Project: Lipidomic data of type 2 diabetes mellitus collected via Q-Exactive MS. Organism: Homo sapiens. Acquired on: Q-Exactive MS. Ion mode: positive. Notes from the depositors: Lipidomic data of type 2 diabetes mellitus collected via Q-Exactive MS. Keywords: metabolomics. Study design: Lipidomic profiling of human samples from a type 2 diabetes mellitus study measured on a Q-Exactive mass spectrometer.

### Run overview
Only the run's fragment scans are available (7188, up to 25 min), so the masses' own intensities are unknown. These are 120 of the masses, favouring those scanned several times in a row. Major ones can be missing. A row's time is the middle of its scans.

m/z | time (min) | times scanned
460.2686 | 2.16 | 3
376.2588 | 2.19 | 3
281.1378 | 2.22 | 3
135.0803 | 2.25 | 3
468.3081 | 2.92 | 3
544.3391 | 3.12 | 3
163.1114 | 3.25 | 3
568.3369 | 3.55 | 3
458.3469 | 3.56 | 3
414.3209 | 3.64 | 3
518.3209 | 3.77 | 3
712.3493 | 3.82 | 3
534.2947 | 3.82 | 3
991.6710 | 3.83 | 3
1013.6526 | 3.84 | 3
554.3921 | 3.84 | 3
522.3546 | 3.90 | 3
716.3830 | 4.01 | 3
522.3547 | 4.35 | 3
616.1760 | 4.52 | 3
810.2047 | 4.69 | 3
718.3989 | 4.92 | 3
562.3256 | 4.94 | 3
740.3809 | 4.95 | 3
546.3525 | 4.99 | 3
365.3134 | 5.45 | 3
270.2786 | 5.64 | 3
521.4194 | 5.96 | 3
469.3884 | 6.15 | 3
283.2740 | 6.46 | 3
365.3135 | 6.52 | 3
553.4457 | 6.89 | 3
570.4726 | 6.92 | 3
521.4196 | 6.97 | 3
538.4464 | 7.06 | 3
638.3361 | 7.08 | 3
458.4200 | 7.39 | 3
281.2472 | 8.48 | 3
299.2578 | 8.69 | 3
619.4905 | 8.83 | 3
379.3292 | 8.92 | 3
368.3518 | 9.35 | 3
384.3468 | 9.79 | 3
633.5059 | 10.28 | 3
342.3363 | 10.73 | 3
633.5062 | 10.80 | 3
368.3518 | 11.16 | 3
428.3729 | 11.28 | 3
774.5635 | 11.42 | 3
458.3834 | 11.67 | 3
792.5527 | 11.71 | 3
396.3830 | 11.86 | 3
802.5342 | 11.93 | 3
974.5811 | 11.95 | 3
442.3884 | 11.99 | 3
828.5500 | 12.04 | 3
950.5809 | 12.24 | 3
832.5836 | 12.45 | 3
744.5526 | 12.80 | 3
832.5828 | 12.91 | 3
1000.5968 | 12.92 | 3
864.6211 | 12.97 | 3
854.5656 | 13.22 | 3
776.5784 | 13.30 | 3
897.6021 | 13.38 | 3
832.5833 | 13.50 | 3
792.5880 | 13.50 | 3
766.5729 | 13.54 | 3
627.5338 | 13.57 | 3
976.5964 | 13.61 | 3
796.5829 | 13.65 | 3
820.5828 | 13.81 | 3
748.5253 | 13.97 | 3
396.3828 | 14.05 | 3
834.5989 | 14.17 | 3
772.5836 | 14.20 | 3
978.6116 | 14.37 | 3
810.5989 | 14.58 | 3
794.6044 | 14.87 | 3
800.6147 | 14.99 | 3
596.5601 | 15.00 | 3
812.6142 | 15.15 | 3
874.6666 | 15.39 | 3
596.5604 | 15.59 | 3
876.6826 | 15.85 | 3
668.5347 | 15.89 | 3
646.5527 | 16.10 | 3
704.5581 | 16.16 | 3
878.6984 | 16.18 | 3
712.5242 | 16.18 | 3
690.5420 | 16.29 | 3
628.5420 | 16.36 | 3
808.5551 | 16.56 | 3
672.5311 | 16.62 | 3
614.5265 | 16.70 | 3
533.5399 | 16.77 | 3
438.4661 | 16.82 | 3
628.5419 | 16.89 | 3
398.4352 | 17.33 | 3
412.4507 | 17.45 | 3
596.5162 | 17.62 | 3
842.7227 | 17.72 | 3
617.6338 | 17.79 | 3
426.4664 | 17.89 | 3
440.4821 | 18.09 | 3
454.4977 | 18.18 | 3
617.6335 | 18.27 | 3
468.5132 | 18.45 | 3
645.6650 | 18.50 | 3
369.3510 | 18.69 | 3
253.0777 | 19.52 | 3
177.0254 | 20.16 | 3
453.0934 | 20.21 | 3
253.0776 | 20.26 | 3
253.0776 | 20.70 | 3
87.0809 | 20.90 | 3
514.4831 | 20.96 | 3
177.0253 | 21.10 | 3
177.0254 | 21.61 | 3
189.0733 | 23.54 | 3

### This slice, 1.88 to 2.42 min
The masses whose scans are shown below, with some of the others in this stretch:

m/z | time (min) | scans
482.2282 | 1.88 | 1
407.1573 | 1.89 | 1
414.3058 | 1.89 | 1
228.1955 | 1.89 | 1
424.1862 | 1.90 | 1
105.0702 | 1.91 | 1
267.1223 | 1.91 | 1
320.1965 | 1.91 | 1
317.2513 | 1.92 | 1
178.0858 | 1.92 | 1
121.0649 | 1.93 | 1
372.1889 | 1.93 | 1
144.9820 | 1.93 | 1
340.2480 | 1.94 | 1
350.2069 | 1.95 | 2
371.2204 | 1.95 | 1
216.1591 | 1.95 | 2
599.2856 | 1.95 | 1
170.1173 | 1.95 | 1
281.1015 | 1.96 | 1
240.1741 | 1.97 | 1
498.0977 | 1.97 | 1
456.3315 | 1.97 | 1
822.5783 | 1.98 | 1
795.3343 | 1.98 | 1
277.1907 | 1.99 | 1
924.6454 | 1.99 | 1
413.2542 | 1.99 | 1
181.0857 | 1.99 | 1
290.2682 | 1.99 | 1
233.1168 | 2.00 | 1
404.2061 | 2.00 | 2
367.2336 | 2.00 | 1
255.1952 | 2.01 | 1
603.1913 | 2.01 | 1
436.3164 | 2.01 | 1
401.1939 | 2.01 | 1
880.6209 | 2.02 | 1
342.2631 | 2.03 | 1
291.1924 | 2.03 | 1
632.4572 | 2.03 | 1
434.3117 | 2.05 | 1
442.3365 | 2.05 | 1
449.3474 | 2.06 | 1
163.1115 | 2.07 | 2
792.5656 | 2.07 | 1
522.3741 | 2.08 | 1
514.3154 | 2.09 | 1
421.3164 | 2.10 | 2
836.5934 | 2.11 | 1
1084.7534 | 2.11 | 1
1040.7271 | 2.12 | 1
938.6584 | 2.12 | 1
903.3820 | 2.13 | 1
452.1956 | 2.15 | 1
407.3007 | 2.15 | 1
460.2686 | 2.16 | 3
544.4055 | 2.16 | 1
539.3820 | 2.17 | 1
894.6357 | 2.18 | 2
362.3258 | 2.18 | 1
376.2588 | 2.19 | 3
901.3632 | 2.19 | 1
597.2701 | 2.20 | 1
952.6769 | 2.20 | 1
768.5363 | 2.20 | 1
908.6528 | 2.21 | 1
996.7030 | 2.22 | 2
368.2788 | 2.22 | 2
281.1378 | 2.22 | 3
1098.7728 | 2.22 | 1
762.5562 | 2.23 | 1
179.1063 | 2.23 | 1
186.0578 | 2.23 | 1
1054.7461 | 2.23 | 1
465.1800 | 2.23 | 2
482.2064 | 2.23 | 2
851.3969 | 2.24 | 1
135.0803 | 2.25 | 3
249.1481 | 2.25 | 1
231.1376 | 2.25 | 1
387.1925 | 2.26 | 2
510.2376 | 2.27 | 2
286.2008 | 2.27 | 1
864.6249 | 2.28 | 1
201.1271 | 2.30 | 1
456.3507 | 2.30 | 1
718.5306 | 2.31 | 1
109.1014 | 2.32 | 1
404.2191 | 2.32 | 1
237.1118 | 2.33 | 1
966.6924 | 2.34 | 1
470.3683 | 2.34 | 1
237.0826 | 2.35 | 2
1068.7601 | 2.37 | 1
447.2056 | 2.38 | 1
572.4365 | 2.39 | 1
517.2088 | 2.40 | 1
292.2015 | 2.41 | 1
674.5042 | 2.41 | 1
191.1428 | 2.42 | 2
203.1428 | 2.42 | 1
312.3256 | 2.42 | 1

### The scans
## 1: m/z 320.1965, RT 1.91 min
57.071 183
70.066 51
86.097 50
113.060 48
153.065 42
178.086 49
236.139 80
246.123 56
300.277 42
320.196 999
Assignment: Best ion formula, uncertain: C17H26N3O3+.
Peaks:
- m/z 57.071 C4H9+
- m/z 70.066 C4H8N+
- m/z 86.097 C5H12N+
- m/z 113.060 C6H9O2+
- m/z 153.065 C7H9N2O2+ (C10H17NO lost)
- m/z 178.086 C10H12NO2+ (C7H14N2O lost)
- m/z 320.196 C17H26N3O3+ precursor

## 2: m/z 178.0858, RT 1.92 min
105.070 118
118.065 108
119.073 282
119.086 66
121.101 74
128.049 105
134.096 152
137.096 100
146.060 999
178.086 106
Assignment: Ion C10H12NO2+, likely [M+H]+ of C10H11NO2; structure open.
Peaks:
- m/z 105.070 C8H9+ (C2H3NO2 lost)
- m/z 118.065 C8H8N+ (C2H4O2 lost)
- m/z 119.073 C8H9N+•
- m/z 119.086 C9H11+ (CHNO2 lost)
- m/z 128.049 C9H6N+
- m/z 134.096 C9H12N+ (CO2 lost)
- m/z 146.060 C9H8NO+ (CH4O lost)
- m/z 178.086 C10H12NO2+ precursor
Chance of each structure for C10H11NO2 [M+H]+:
- methyl 2,3-dihydroindole-1-carboxylate, COC(=O)N1CCc2ccccc21 (41%)
- 4-methoxy-3,4-dihydro-2H-isoquinolin-1-one, COC1CNC(=O)c2ccccc21 (3%)
- something else (56%)

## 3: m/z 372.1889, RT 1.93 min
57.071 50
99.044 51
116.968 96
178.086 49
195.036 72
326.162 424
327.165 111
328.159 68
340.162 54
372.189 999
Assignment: The ion is C18H27N3NaO4+. This ion alone may not settle the call.

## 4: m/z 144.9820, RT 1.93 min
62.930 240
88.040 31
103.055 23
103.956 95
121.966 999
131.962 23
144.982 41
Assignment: Likely inorganic or metal-containing ion.

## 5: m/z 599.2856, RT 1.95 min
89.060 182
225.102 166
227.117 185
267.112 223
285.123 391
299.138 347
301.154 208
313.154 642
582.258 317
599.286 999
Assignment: Ion C34H39N4O6+, likely [M+H]+ of C34H38N4O6; structure open.

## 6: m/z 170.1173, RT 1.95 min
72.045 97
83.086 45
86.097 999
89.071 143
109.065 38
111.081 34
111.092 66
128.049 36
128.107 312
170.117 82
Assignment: Ion C9H16NO2+, likely [M+H]+ of C9H15NO2; structure open.
Peaks:
- m/z 72.045 C3H6NO+ (C6H10O lost)
- m/z 83.086 C6H11+ (C3H5NO2 lost)
- m/z 86.097 C5H12N+ (C4H4O2 lost)
- m/z 128.107 C7H14NO+ (C2H2O lost)
- m/z 170.117 C9H16NO2+ precursor

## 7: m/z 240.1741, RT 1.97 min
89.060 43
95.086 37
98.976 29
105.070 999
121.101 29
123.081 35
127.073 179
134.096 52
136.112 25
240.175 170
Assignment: Best ion formula, uncertain: C17H22N+.
Peaks:
- m/z 105.070 C8H9+ (C9H13N lost)
- m/z 134.096 C9H12N+ (C8H10 lost)
- m/z 240.175 C17H22N+ precursor
Chance of each structure:
- benzyl-dimethyl-[(4-methylphenyl)methyl]azanium, Cc1ccc(C[N+](C)(C)Cc2ccccc2)cc1 as [M]+ (28%)
- Cc1ccccc1C[N+](C)(C)Cc1ccccc1 as [M]+ (in silico) (4%)
- Demelverine, CN(CCc1ccccc1)CCc1ccccc1 as [M+H]+ (4%)
- something else (64%)

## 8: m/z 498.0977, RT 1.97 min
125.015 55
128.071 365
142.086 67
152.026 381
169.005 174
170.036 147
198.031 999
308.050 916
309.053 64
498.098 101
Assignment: Ion C22H25ClNO8S+, likely [M+H]+ of C22H24ClNO8S; structure open.
Peaks:
- m/z 125.015 C7H6Cl+
- m/z 128.071 C6H10NO2+
- m/z 142.086 C7H12NO2+
- m/z 152.026 C8H7ClN+
- m/z 169.005 C8H6ClO2+
- m/z 170.036 C8H9ClNO+
- m/z 198.031 C9H9ClNO2+
- m/z 498.098 C22H25ClNO8S+ precursor
Chance of each structure for C22H24ClNO8S [M+H]+:
- COC(=O)C1OC(OC(=O)C(c2ccccc2Cl)N2CCc3sccc3C2)C(O)C(O)C1O (in silico) (15%)
- something else (85%)

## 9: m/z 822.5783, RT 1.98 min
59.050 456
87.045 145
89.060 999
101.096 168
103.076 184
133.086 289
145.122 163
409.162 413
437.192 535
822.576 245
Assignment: Small ions: 133.086 C6H13O3+, 103.076 C5H11O2+, 101.096 C6H13O+, 89.060 C4H9O2+, 87.045 C4H7O2+. Commonly read as 133.086 (polyethylene glycol unit), 89.060 (polyethylene glycol unit), though other structures fit. No confident formula. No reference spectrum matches.

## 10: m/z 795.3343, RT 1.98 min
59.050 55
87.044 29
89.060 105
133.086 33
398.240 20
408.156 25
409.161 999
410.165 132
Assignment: The ion is C44H52NaO12+.

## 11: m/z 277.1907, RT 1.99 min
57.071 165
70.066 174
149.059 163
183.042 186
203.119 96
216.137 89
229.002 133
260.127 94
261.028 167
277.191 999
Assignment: Best ion formula, uncertain: C16H25N2O2+. This ion alone may not settle the call.
Peaks:
- m/z 57.071 C4H9+
- m/z 70.066 C4H8N+
- m/z 149.059 C9H9O2+ (C7H16N2 lost)
- m/z 203.119 C12H15N2O+ (C4H10O lost)
- m/z 277.191 C16H25N2O2+ precursor

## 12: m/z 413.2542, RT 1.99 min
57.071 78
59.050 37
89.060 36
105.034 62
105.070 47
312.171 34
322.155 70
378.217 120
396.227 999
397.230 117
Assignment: Best ion formula, uncertain: C23H33N4O3+.

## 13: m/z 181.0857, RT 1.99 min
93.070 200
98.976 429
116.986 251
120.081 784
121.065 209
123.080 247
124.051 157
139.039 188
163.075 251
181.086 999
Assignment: Neutral losses: H2O to 163.075, C3H6 to 139.039, C2H4O2 to 121.065. Small ions: 124.051 C5H6N3O+, 123.080 C8H11O+, 121.065 C8H9O+, 120.081 C8H10N+, 93.070 C7H9+. Commonly read as 120.081 (phenylalanine immonium), though other structures fit. No confident formula. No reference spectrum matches.

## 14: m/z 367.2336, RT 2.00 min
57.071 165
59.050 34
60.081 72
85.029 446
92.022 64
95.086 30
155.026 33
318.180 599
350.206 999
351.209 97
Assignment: Best ion formula, uncertain: C18H31N4O4+.

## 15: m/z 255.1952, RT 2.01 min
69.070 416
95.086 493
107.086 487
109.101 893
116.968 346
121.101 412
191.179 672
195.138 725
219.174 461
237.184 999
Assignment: Ion C15H27O3+, likely [M+H]+ of C15H26O3; structure open.
Peaks:
- m/z 69.070 C5H9+ (C10H18O3 lost)
- m/z 95.086 C7H11+ (C8H16O3 lost)
- m/z 107.086 C8H11+ (C7H16O3 lost)
- m/z 109.101 C8H13+ (C7H14O3 lost)
- m/z 121.101 C9H13+ (C6H14O3 lost)
- m/z 191.179 C14H23+ (CH2O2 + H2O lost)
- m/z 195.138 C12H19O2+ (C3H8O lost)
- m/z 219.174 C15H23O+ (2 H2O lost)
- m/z 237.184 C15H25O2+ (H2O lost)

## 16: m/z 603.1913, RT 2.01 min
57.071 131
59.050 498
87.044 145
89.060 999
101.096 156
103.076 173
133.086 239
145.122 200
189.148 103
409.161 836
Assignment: Small ions: 133.086 C6H13O3+, 103.076 C5H11O2+, 101.096 C6H13O+, 89.060 C4H9O2+, 87.044 C4H7O2+. Commonly read as 133.086 (polyethylene glycol unit), 89.060 (polyethylene glycol unit), though other structures fit. No confident formula. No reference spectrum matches.

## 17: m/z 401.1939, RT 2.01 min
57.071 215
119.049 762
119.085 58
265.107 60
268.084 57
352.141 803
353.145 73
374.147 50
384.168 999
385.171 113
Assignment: Likely metal adduct ion.

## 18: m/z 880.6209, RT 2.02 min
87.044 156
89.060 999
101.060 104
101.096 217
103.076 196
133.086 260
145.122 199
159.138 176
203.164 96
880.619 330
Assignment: Small ions: 133.086 C6H13O3+, 103.076 C5H11O2+, 101.096 C6H13O+, 101.060 C5H9O2+, 89.060 C4H9O2+, 87.044 C4H7O2+. Commonly read as 133.086 (polyethylene glycol unit), 89.060 (polyethylene glycol unit), though other structures fit. No confident formula. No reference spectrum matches.

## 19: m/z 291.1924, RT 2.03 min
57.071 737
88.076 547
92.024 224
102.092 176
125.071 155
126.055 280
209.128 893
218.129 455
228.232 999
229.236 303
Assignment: Small ions: 102.092 C5H12NO+, 92.024 C4H2N3+, 88.076 C4H10NO+, 57.071 C4H9+. No confident formula. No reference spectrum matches.

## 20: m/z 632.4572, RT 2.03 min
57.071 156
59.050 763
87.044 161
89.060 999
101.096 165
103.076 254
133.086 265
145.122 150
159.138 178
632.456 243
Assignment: Ion C30H66NO12+, likely [M+NH4]+ of C30H62O12; structure open. Likely class: Organooxygen compounds.
Peaks:
- m/z 57.071 C4H9+
- m/z 59.050 C3H7O+
- m/z 87.044 C4H7O2+
- m/z 89.060 C4H9O2+
- m/z 101.096 C6H13O+
- m/z 103.076 C5H11O2+
- m/z 133.086 C6H13O3+
- m/z 145.122 C8H17O2+
- m/z 159.138 C9H19O2+
- m/z 632.456 C30H66NO12+ precursor
Chance of each structure for C30H62O12 [M+NH4]+:
- CCCCOCCOCCOCCOCCOCCOCCOCCOCCOCCOCCOCCOCCCC (48%)
- something else (52%)

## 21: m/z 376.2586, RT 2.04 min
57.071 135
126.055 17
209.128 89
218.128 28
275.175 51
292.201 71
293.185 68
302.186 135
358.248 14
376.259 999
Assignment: [M+H]+ of C21H33N3O3, probably CC(C)(C)C(=O)Nc1cc(NC(=O)C(C)(C)C)cc(NC(=O)C(C)(C)C)c1.

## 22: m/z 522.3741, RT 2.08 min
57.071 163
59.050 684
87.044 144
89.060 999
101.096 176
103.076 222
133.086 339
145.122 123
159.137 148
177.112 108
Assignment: Small ions: 133.086 C6H13O3+, 103.076 C5H11O2+, 101.096 C6H13O+, 89.060 C4H9O2+, 87.044 C4H7O2+. Commonly read as 133.086 (polyethylene glycol unit), 89.060 (polyethylene glycol unit), though other structures fit. No confident formula. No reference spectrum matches.

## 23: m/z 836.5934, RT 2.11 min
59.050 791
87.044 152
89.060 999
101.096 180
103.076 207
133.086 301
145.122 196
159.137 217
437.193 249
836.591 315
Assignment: Ion C40H86NO16+, likely [M+NH4]+ of C40H82O16; structure open.
Peaks:
- m/z 59.050 C3H7O+
- m/z 87.044 C4H7O2+
- m/z 89.060 C4H9O2+
- m/z 101.096 C6H13O+
- m/z 103.076 C5H11O2+
- m/z 133.086 C6H13O3+
- m/z 145.122 C8H17O2+
- m/z 159.137 C9H19O2+
- m/z 836.591 C40H86NO16+ precursor

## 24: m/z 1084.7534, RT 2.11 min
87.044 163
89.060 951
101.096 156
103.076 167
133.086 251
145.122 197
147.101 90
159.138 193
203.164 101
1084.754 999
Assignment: Small ions: 133.086 C6H13O3+, 103.076 C5H11O2+, 101.096 C6H13O+, 89.060 C4H9O2+, 87.044 C4H7O2+. Commonly read as 133.086 (polyethylene glycol unit), 89.060 (polyethylene glycol unit), though other structures fit. No confident formula. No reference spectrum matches.

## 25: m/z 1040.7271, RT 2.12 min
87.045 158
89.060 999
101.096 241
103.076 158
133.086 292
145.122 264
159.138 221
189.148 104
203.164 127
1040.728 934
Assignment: Small ions: 103.076 C5H11O2+, 101.096 C6H13O+, 89.060 C4H9O2+, 87.045 C4H7O2+. Commonly read as 89.060 (polyethylene glycol unit), though other structures fit. No confident formula. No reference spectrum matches.

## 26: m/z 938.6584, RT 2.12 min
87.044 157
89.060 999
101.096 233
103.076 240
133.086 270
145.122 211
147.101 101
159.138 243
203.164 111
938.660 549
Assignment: Best ion formula, uncertain: C45H96NO18+.
Peaks:
- m/z 87.044 C4H7O2+
- m/z 89.060 C4H9O2+
- m/z 101.096 C6H13O+
- m/z 103.076 C5H11O2+
- m/z 133.086 C6H13O3+
- m/z 145.122 C8H17O2+
- m/z 147.101 C7H15O3+
- m/z 159.138 C9H19O2+
- m/z 203.164 C11H23O3+
- m/z 938.660 C45H96NO18+ precursor

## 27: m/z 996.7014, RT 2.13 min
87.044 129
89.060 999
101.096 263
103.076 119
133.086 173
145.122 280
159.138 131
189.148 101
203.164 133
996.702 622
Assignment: Small ions: 133.086 C6H13O3+, 103.076 C5H11O2+, 101.096 C6H13O+, 89.060 C4H9O2+, 87.044 C4H7O2+. Commonly read as 133.086 (polyethylene glycol unit), 89.060 (polyethylene glycol unit), though other structures fit. No confident formula. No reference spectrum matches.

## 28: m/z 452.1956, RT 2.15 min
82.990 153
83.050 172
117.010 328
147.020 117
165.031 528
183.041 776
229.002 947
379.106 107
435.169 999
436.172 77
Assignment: Ion C19H36NO7P2+, likely [M+NH4]+ of C19H32O7P2; structure open.

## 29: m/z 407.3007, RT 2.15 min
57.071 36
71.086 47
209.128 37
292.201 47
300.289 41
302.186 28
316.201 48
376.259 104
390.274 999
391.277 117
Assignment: Ion C22H39N4O3+, likely [M+NH4]+ of C22H35N3O3; structure open.

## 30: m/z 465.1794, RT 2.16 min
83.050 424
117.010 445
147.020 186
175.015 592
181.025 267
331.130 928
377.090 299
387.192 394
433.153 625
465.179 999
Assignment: Best ion formula, uncertain: C20H35O8P2+. This ion alone may not settle the call.

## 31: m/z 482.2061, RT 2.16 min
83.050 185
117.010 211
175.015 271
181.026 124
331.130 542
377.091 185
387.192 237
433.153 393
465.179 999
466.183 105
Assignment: Best ion formula, uncertain: C20H38NO8P2+.

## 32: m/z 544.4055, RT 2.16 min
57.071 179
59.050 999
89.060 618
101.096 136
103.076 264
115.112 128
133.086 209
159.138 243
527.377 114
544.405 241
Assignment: Best ion formula, uncertain: C26H58NO10+. The call may need more than this one scan.
Peaks:
- m/z 57.071 C4H9+
- m/z 59.050 C3H7O+
- m/z 89.060 C4H9O2+
- m/z 101.096 C6H13O+
- m/z 103.076 C5H11O2+
- m/z 115.112 C7H15O+
- m/z 133.086 C6H13O3+
- m/z 159.138 C9H19O2+
- m/z 544.405 C26H58NO10+ precursor

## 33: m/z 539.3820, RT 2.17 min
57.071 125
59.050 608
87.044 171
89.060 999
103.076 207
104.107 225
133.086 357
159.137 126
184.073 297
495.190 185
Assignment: Small ions: 133.086 C6H13O3+, 104.107 C5H14NO+, 103.076 C5H11O2+, 89.060 C4H9O2+, 87.044 C4H7O2+. Commonly read as 133.086 (polyethylene glycol unit), 104.107 (choline), 89.060 (polyethylene glycol unit), though other structures fit. No confident formula. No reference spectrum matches.

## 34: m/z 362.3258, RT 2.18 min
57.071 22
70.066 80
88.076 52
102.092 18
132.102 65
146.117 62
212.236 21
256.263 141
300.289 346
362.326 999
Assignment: The ion is C20H44NO4+.

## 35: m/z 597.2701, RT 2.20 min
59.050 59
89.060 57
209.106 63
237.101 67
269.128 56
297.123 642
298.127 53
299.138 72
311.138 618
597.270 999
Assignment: Best ion formula, uncertain: C34H37N4O6+.

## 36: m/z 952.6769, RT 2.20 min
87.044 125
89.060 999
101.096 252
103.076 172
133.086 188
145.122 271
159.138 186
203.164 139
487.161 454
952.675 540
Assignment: Small ions: 133.086 C6H13O3+, 103.076 C5H11O2+, 101.096 C6H13O+, 89.060 C4H9O2+, 87.044 C4H7O2+. Commonly read as 133.086 (polyethylene glycol unit), 89.060 (polyethylene glycol unit), though other structures fit. No confident formula. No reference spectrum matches.

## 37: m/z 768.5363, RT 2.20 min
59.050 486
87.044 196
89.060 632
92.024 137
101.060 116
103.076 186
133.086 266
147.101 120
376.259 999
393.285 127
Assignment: Comes out with scan 21, and together they fit one molecule, C21H33N3O3, as [M+H]+ there and [2M+NH4]+ here. [2M+NH4]+ of C21H33N3O3; best candidate, uncertain: CC(C)(C)C(=O)Nc1cc(NC(=O)C(C)(C)C)cc(NC(=O)C(C)(C)C)c1. This ion alone may not settle the call.
Peaks:
- m/z 59.050 C3H7O+
- m/z 87.044 C4H7O2+
- m/z 92.024 C4H2N3+
- m/z 101.060 C5H9O2+
- m/z 103.076 C5H11O2+
- m/z 147.101 C7H15O3+

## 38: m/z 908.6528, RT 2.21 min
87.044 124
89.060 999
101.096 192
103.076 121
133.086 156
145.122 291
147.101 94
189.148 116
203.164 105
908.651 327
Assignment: Small ions: 133.086 C6H13O3+, 103.076 C5H11O2+, 101.096 C6H13O+, 89.060 C4H9O2+, 87.044 C4H7O2+. Commonly read as 133.086 (polyethylene glycol unit), 89.060 (polyethylene glycol unit), though other structures fit. No confident formula. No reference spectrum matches.

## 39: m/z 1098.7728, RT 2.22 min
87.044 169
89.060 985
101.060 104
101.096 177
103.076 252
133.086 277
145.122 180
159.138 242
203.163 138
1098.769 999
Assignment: Best ion formula, uncertain: C53H112NO21+.
Peaks:
- m/z 87.044 C4H7O2+
- m/z 89.060 C4H9O2+
- m/z 101.060 C5H9O2+
- m/z 101.096 C6H13O+
- m/z 103.076 C5H11O2+
- m/z 133.086 C6H13O3+
- m/z 145.122 C8H17O2+
- m/z 159.138 C9H19O2+
- m/z 1098.769 C53H112NO21+ precursor

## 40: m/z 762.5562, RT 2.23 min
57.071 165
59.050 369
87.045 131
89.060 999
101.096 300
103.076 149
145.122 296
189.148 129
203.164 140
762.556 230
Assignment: Best ion formula, uncertain: C37H80NO14+.
Peaks:
- m/z 57.071 C4H9+
- m/z 59.050 C3H7O+
- m/z 87.045 C4H7O2+
- m/z 89.060 C4H9O2+
- m/z 101.096 C6H13O+
- m/z 103.076 C5H11O2+
- m/z 145.122 C8H17O2+
- m/z 189.148 C10H21O3+
- m/z 203.164 C11H23O3+
- m/z 762.556 C37H80NO14+ precursor

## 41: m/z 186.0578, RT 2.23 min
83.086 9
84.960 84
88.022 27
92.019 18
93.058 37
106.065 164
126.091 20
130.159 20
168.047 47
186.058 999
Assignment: Best ion formula, uncertain: C8H12NO2S+.
Peaks:
- m/z 83.086 C6H11+ (C2HNO2S lost)
- m/z 88.022 C3H6NS+ (C5H6O2 lost)
- m/z 93.058 C6H7N+•
- m/z 106.065 C7H8N+ (CH4O2S lost)
- m/z 126.091 C7H12NO+ (COS lost)
- m/z 186.058 C8H12NO2S+ precursor

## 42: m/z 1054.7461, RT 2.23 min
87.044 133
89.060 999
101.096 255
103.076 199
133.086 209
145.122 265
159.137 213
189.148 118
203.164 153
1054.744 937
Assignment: Small ions: 133.086 C6H13O3+, 103.076 C5H11O2+, 101.096 C6H13O+, 89.060 C4H9O2+, 87.044 C4H7O2+. Commonly read as 133.086 (polyethylene glycol unit), 89.060 (polyethylene glycol unit), though other structures fit. No confident formula. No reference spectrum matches.

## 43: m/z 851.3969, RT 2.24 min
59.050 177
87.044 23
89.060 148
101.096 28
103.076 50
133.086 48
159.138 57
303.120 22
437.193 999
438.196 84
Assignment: Small ions: 103.076 C5H11O2+, 89.060 C4H9O2+. No confident formula. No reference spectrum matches.

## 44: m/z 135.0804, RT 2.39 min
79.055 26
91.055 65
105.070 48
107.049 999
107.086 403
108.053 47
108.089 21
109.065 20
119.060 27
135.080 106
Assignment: The ion is C9H11O+.
Peaks:
- m/z 91.055 C7H7+ (C2H4O lost)
- m/z 105.070 C8H9+ (CH2O lost)
- m/z 107.049 C7H7O+ (C2H4 lost)
- m/z 107.086 C8H11+ (CO lost)
- m/z 135.080 C9H11O+ precursor

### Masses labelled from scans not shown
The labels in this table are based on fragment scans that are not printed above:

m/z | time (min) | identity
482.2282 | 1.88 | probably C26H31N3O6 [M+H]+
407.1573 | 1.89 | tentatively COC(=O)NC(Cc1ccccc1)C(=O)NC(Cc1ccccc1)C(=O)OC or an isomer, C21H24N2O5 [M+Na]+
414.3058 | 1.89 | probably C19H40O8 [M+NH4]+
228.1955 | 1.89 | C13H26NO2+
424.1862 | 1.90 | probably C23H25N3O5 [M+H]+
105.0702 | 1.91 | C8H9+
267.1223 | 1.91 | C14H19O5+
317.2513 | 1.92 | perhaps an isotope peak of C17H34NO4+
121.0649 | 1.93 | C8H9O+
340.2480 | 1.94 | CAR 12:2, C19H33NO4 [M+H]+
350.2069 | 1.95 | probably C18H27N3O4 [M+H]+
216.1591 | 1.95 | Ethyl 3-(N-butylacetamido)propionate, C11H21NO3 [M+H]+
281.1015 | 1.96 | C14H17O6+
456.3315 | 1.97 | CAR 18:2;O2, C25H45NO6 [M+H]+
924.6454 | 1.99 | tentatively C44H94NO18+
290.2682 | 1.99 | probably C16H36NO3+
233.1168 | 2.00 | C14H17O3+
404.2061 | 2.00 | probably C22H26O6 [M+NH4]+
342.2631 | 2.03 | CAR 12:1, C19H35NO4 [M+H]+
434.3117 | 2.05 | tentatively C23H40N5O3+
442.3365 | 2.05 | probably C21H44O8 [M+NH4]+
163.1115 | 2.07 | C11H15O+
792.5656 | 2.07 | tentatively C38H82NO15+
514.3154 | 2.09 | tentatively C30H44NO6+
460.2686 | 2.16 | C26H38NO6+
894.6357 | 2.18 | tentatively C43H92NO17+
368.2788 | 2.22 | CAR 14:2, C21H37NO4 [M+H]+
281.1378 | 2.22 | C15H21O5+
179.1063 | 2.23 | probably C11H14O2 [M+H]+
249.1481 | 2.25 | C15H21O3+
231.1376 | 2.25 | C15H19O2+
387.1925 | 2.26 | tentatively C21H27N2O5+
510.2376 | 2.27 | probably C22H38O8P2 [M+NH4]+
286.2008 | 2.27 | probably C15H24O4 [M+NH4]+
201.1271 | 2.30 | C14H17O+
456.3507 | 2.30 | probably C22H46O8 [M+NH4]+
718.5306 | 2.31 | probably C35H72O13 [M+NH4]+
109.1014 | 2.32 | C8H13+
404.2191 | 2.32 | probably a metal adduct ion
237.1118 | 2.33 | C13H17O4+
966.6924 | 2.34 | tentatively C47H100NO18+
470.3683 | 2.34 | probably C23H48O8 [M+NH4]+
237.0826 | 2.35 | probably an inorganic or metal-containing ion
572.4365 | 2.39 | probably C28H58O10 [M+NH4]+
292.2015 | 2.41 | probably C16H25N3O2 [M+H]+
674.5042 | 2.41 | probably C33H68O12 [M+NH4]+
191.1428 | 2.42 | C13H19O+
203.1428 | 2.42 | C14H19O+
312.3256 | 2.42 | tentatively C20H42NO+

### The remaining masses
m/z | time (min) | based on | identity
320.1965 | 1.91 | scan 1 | tentatively C17H26N3O3+
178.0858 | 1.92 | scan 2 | probably C10H11NO2 [M+H]+
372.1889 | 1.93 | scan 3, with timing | probably [M+Na]+ of the molecule that gives 350.2069 (C18H27N3O4)
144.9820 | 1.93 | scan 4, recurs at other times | probably an inorganic or metal-containing ion (perhaps background, or a peak's tail)
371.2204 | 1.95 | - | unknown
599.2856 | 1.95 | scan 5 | probably C34H38N4O6 [M+H]+
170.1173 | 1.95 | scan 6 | probably C9H15NO2 [M+H]+
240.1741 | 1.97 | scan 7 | tentatively C17H22N+
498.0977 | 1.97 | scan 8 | probably C22H24ClNO8S [M+H]+
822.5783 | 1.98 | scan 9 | unknown
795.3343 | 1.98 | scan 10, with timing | probably [2M+Na]+ of the molecule that gives 404.2061 (C22H26O6)
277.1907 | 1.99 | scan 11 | tentatively C16H25N2O2+
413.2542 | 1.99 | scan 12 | tentatively C23H33N4O3+
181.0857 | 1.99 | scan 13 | unknown
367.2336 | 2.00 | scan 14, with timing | probably [M+NH4]+ of the molecule that gives 350.2069 (C18H27N3O4)
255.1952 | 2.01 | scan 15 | probably C15H26O3 [M+H]+
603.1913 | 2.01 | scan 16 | unknown
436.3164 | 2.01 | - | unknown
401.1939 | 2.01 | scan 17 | probably a metal adduct ion
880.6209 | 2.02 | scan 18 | unknown
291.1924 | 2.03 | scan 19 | unknown
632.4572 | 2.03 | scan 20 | probably C30H62O12 [M+NH4]+
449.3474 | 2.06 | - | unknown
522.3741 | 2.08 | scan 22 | unknown
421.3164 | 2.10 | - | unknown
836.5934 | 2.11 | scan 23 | probably C40H82O16 [M+NH4]+
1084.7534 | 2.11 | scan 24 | unknown
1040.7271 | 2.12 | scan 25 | unknown
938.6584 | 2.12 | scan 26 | tentatively C45H96NO18+
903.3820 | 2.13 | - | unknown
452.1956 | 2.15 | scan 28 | probably C19H32O7P2 [M+NH4]+
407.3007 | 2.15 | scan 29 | probably C22H35N3O3 [M+NH4]+
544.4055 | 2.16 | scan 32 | tentatively C26H58NO10+
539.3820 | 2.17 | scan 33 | unknown
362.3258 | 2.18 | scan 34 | probably C20H44NO4+
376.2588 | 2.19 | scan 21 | likely CC(C)(C)C(=O)Nc1cc(NC(=O)C(C)(C)C)cc(NC(=O)C(C)(C)C)c1, C21H33N3O3 [M+H]+, usually a lab contaminant
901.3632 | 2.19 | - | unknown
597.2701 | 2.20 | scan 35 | tentatively C34H37N4O6+
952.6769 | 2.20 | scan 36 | unknown
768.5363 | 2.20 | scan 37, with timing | probably [2M+NH4]+ of the molecule that gives 376.2588 (C21H33N3O3), usually a lab contaminant
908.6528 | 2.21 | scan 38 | unknown
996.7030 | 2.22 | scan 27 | unknown
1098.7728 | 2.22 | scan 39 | tentatively C53H112NO21+
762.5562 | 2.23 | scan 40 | tentatively C37H80NO14+
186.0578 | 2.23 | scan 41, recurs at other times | tentatively C8H12NO2S+ (perhaps background, or a peak's tail)
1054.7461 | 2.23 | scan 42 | unknown
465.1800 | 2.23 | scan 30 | tentatively C20H35O8P2+
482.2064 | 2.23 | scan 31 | tentatively C20H38NO8P2+
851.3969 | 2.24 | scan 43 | unknown
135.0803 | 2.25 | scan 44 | C9H11O+
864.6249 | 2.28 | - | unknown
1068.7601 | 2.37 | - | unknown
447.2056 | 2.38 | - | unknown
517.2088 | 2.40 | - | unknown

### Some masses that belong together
- At 1.95 min, 3 masses probably come from one molecule, C18H27N3O4: 350.2069 [M+H]+, 372.1889 [M+Na]+ and 367.2336 [M+NH4]+.
- At 2.00 min, 2 masses probably come from one molecule, C22H26O6: 404.2061 [M+NH4]+ and 795.3343 [2M+Na]+.
- At 2.19 min, 2 masses probably come from one molecule, likely CC(C)(C)C(=O)Nc1cc(NC(=O)C(C)(C)C)cc(NC(=O)C(C)(C)C)c1 (C21H33N3O3), usually a lab contaminant: 376.2588 [M+H]+ and 768.5363 [2M+NH4]+.